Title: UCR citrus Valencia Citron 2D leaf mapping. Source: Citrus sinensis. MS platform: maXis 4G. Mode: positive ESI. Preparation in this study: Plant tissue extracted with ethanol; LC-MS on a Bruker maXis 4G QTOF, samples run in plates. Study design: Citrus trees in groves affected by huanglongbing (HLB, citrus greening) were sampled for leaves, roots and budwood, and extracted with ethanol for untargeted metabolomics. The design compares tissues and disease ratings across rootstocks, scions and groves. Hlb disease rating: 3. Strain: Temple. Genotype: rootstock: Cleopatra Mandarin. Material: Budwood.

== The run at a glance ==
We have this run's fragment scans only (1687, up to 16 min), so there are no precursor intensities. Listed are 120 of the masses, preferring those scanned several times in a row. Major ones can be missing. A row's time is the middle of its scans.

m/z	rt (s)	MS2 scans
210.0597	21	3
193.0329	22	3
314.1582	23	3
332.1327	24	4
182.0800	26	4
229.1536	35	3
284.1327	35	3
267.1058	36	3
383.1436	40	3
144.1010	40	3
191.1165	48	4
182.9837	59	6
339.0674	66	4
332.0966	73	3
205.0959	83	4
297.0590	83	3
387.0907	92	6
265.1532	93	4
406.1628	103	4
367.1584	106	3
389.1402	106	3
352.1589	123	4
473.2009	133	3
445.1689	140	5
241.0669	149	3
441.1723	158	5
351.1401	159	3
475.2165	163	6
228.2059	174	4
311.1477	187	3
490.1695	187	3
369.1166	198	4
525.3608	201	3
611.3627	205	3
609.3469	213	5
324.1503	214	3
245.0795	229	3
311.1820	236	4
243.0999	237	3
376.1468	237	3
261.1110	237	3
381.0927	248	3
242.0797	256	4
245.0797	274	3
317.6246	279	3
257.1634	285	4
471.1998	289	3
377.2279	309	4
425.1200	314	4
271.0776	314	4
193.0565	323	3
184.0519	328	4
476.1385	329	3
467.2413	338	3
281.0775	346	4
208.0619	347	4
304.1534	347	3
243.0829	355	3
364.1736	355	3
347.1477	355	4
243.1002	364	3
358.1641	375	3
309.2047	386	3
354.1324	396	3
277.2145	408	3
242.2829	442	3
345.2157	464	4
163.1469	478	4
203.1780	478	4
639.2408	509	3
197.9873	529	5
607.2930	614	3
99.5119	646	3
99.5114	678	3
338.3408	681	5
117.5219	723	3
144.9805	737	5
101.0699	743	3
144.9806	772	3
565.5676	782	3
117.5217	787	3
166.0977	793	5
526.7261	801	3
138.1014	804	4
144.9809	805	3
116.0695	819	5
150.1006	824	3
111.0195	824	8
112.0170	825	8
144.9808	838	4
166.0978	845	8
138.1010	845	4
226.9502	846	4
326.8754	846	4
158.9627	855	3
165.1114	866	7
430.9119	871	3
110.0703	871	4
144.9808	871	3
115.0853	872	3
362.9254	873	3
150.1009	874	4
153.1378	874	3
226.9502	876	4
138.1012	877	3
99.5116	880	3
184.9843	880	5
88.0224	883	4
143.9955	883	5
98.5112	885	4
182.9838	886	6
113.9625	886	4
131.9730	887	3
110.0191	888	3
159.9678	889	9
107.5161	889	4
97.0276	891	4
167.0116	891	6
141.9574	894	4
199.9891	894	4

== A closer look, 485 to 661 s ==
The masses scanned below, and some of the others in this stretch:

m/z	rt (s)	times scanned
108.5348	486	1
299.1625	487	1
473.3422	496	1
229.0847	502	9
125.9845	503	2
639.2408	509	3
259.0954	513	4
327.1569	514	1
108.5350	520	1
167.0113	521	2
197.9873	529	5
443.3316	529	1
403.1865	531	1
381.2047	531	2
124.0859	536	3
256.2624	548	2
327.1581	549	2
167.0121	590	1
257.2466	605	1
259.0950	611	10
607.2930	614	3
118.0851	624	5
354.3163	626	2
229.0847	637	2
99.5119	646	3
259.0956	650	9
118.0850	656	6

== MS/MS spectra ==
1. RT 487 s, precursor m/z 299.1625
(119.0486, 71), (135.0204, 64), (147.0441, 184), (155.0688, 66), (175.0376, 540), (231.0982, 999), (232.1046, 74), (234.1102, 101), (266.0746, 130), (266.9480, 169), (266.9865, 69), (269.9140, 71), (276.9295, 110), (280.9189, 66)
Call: C19H23O3+; most likely C19H22O3 as [M+H]+. No structure assigned. Much of the strong signal is not assigned to this ion.

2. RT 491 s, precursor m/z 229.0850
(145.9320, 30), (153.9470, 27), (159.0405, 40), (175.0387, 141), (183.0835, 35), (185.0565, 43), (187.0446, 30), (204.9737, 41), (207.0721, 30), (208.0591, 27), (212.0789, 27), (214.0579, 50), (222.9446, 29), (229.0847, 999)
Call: Tentative composition C14H13O3+.

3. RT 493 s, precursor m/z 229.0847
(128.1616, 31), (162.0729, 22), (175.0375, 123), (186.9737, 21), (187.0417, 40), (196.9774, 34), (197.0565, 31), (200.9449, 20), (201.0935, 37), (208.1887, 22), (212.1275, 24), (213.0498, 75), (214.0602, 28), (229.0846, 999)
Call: Composition C14H13O3+; not identified further. A better scan would help confirm this.

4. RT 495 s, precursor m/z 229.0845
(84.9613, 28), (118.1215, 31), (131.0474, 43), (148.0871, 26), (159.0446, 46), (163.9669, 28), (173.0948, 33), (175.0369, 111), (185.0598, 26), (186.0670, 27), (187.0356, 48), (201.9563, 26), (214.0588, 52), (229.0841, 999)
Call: Composition C14H13O3+; not identified further. A better scan would help confirm this.

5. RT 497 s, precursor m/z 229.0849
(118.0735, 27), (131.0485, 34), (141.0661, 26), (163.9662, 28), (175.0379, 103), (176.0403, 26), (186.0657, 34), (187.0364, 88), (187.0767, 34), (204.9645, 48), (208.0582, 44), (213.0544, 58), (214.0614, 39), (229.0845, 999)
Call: Tentative composition C14H13O3+.

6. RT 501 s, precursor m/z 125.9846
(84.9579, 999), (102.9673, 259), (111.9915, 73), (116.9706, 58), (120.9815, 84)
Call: Likely calcium adduct ion: CaC3H4NO2+. Estimated probability 0.89.

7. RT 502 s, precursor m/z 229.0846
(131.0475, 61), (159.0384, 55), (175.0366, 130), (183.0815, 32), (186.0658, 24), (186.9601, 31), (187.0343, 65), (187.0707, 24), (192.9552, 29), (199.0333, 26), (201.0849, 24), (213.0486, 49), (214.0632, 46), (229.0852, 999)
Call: Tentative composition C14H13O3+.

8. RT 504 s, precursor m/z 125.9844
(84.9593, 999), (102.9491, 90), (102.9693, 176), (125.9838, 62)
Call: Reads as inorganic or metal-containing ion. A better scan would help confirm this. Estimated probability 0.72.

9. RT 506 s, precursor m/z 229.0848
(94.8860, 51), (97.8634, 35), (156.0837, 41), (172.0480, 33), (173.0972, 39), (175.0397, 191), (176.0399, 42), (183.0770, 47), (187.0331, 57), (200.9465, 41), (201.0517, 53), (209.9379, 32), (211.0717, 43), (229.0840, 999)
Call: Composition C14H13O3+; not identified further. A better scan would help confirm this.

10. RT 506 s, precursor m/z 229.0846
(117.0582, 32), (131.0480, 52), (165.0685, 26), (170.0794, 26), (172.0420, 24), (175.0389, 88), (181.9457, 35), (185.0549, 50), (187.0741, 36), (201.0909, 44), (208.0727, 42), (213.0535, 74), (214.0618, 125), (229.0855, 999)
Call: Tentative composition C14H13O3+. Estimated probability 0.86.
Candidates for C14H14O4 [M+H-H2O]+, with the chance of each:
- 0.10 Marmesin, CC(C)(O)C1Cc2cc3ccc(=O)oc3cc2O1
- 0.90 something else
Assigned peaks:
- 229.0855 = C14H13O3+ precursor
- 213.0535 = C13H9O3+ (CH4 lost)
- 201.0909 = C13H13O2+ (CO lost)
- 187.0741 = C12H11O2+ (C2H2O lost)
- 175.0389 = C10H7O3+ (C4H6 lost)
- 165.0685 = C13H9+ (CH2O2 + H2O lost)
- 131.0480 = C9H7O+ (C5H6O2 lost)

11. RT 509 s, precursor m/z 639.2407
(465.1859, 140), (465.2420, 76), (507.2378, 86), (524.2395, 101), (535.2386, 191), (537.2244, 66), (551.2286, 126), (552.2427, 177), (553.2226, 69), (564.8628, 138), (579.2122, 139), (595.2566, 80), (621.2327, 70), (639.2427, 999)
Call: C35H35N4O8+; most likely C35H34N4O8 as [M+H]+. No structure assigned. A better scan would help confirm this. Estimated probability 0.83.
Assigned peaks:
- 639.2427 = C35H35N4O8+ precursor
- 621.2327 = C35H33N4O7+ (H2O lost)
- 595.2566 = C34H35N4O6+ (CO2 lost)
- 579.2122 = C34H31N2O7+ (CH4N2O lost)
- 551.2286 = C32H31N4O5+ (C3H4O3 lost)
- 524.2395 = C33H34NO5+

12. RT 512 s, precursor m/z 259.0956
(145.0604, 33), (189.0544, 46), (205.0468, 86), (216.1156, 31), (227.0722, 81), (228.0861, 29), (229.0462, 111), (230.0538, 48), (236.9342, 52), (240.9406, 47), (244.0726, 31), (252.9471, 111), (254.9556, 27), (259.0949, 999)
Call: Composition C15H15O4+; not identified further. A better scan would help confirm this.

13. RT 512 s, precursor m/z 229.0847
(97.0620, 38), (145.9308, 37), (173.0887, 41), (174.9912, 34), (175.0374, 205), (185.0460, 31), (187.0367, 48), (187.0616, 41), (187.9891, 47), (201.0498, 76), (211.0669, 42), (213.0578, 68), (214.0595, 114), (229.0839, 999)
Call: Composition C14H13O3+; not identified further. A better scan would help confirm this.

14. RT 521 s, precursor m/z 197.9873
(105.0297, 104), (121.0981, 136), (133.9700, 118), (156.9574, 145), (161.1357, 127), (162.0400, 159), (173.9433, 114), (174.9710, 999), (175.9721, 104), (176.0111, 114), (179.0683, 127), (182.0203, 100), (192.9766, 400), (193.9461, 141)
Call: Reads as inorganic or metal-containing ion. A better scan would help confirm this. Estimated probability 0.75.

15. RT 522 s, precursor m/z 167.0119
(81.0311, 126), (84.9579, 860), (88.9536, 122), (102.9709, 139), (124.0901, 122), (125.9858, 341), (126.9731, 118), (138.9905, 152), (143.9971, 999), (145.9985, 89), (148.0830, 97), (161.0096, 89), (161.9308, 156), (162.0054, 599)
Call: Likely calcium adduct ion: CaC5H7N2O2+. A better scan would help confirm this. Estimated probability 0.83.

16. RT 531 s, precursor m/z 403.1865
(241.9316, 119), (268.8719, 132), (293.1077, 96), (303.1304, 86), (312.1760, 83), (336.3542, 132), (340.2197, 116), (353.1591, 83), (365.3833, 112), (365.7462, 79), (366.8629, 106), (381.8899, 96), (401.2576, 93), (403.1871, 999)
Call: Tentative composition C24H28NaO4+. This ion alone may not settle the call.

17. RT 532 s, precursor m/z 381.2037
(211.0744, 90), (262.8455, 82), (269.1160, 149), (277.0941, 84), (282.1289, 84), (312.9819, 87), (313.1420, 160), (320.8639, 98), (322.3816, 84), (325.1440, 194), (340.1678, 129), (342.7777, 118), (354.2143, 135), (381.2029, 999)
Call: Tentative composition C24H29O4+. A better scan would help confirm this.

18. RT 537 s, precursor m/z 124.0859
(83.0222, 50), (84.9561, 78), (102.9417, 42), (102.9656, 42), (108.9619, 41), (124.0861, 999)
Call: Tentative composition C6H10N3+. A better scan would help confirm this.

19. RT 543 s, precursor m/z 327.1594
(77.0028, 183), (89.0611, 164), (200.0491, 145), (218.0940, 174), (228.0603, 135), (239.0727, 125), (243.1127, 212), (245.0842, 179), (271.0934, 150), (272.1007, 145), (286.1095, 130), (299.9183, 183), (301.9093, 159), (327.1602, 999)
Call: Tentative composition C20H23O4+. Much of the strong signal is not assigned to this ion.

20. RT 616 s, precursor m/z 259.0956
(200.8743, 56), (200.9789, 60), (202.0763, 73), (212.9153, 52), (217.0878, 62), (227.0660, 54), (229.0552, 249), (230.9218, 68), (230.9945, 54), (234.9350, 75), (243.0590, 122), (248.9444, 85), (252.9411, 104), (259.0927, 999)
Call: No confident match or formula.

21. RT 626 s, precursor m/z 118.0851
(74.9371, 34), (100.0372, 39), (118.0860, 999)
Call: Tentative composition C5H12NO2+.

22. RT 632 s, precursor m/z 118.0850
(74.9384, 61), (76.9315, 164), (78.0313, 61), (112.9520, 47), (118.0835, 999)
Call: Reads as inorganic or metal-containing ion. A better scan would help confirm this. Estimated probability 0.75.

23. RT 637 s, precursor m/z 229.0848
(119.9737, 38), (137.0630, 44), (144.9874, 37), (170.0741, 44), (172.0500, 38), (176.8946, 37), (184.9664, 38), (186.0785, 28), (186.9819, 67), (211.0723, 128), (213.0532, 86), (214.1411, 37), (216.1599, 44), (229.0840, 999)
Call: Composition C14H13O3+; not identified further. A better scan would help confirm this.

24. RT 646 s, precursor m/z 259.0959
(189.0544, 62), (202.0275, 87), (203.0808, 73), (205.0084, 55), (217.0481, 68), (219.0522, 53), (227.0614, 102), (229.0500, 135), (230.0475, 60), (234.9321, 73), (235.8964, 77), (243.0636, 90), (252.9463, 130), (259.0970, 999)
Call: C15H15O4+; most likely C15H14O4 as [M+H]+. No structure assigned.

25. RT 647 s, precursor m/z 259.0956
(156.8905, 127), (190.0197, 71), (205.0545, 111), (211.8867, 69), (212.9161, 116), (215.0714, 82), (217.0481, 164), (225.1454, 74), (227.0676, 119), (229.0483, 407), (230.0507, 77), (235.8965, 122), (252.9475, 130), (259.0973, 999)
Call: Tentative composition C15H15O4+.

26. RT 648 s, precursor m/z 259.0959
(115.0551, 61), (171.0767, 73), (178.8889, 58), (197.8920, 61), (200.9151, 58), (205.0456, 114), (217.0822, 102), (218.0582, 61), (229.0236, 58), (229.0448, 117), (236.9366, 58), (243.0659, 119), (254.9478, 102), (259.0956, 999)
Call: Tentative composition C15H15O4+.

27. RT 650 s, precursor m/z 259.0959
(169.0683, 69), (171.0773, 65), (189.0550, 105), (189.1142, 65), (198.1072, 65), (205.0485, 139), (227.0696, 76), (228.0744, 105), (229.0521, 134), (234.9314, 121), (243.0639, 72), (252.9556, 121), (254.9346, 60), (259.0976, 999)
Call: Tentative composition C15H15O4+.

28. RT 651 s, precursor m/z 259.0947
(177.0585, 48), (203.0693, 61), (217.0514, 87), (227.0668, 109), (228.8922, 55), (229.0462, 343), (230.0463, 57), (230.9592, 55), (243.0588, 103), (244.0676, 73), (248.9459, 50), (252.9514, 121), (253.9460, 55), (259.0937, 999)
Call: Composition C15H15O4+; not identified further. A better scan would help confirm this.

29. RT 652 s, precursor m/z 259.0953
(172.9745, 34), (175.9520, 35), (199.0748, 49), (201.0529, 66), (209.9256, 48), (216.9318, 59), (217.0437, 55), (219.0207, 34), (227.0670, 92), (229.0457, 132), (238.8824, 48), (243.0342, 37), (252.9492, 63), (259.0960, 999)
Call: Composition C15H15O4+; not identified further. A better scan would help confirm this.

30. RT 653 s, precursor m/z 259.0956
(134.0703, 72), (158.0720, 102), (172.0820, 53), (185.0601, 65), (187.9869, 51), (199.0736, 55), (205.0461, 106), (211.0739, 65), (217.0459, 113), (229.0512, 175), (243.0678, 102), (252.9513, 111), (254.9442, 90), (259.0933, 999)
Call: Mass differences fit C2H4O2 to 199.0736.

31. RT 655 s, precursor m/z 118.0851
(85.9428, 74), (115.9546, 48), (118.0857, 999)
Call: Composition C5H12NO2+; not identified further. A better scan would help confirm this.

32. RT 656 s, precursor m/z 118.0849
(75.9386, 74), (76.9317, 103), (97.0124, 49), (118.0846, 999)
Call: Reads as inorganic or metal-containing ion. A better scan would help confirm this. Estimated probability 0.73.

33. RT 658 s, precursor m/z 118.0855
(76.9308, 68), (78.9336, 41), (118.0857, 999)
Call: Composition C5H12NO2+; not identified further. A better scan would help confirm this.

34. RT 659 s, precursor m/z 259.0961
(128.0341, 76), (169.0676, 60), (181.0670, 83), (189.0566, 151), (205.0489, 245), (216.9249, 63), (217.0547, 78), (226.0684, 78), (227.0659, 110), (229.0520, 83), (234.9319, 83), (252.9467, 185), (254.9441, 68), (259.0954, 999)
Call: Tentative composition C15H15O4+.

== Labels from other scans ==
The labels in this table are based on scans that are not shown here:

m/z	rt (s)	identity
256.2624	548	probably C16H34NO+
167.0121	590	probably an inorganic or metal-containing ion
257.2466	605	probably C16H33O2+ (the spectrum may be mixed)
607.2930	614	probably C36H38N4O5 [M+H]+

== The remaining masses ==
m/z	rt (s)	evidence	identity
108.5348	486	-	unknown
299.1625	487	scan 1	probably C19H22O3 [M+H]+ (the spectrum may be mixed)
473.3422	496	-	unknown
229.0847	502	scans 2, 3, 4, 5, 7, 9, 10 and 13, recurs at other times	tentatively C14H13O3+ (perhaps background, or a peak's tail)
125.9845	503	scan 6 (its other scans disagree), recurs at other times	probably a calcium adduct ion (perhaps background, or a peak's tail)
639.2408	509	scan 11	probably C35H34N4O8 [M+H]+
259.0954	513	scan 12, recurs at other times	probably C15H15O4+ (perhaps background, or a peak's tail)
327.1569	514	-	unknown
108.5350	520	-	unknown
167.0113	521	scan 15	probably a calcium adduct ion
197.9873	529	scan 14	probably an inorganic or metal-containing ion
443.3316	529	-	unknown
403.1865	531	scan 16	tentatively C24H28NaO4+
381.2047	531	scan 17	tentatively C24H29O4+
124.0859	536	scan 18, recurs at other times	tentatively C6H10N3+ (perhaps background, or a peak's tail)
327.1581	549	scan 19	tentatively C20H23O4+ (the spectrum may be mixed)
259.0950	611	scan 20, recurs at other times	unknown (perhaps background, or a peak's tail)
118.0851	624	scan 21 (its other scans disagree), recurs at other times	tentatively C5H12NO2+ (perhaps background, or a peak's tail)
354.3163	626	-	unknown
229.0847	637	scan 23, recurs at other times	probably C14H13O3+ (perhaps background, or a peak's tail)
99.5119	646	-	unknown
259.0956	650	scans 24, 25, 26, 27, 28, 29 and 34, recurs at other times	probably C15H14O4 [M+H]+ (perhaps background, or a peak's tail)
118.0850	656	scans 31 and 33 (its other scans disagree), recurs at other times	probably C5H12NO2+ (perhaps background, or a peak's tail)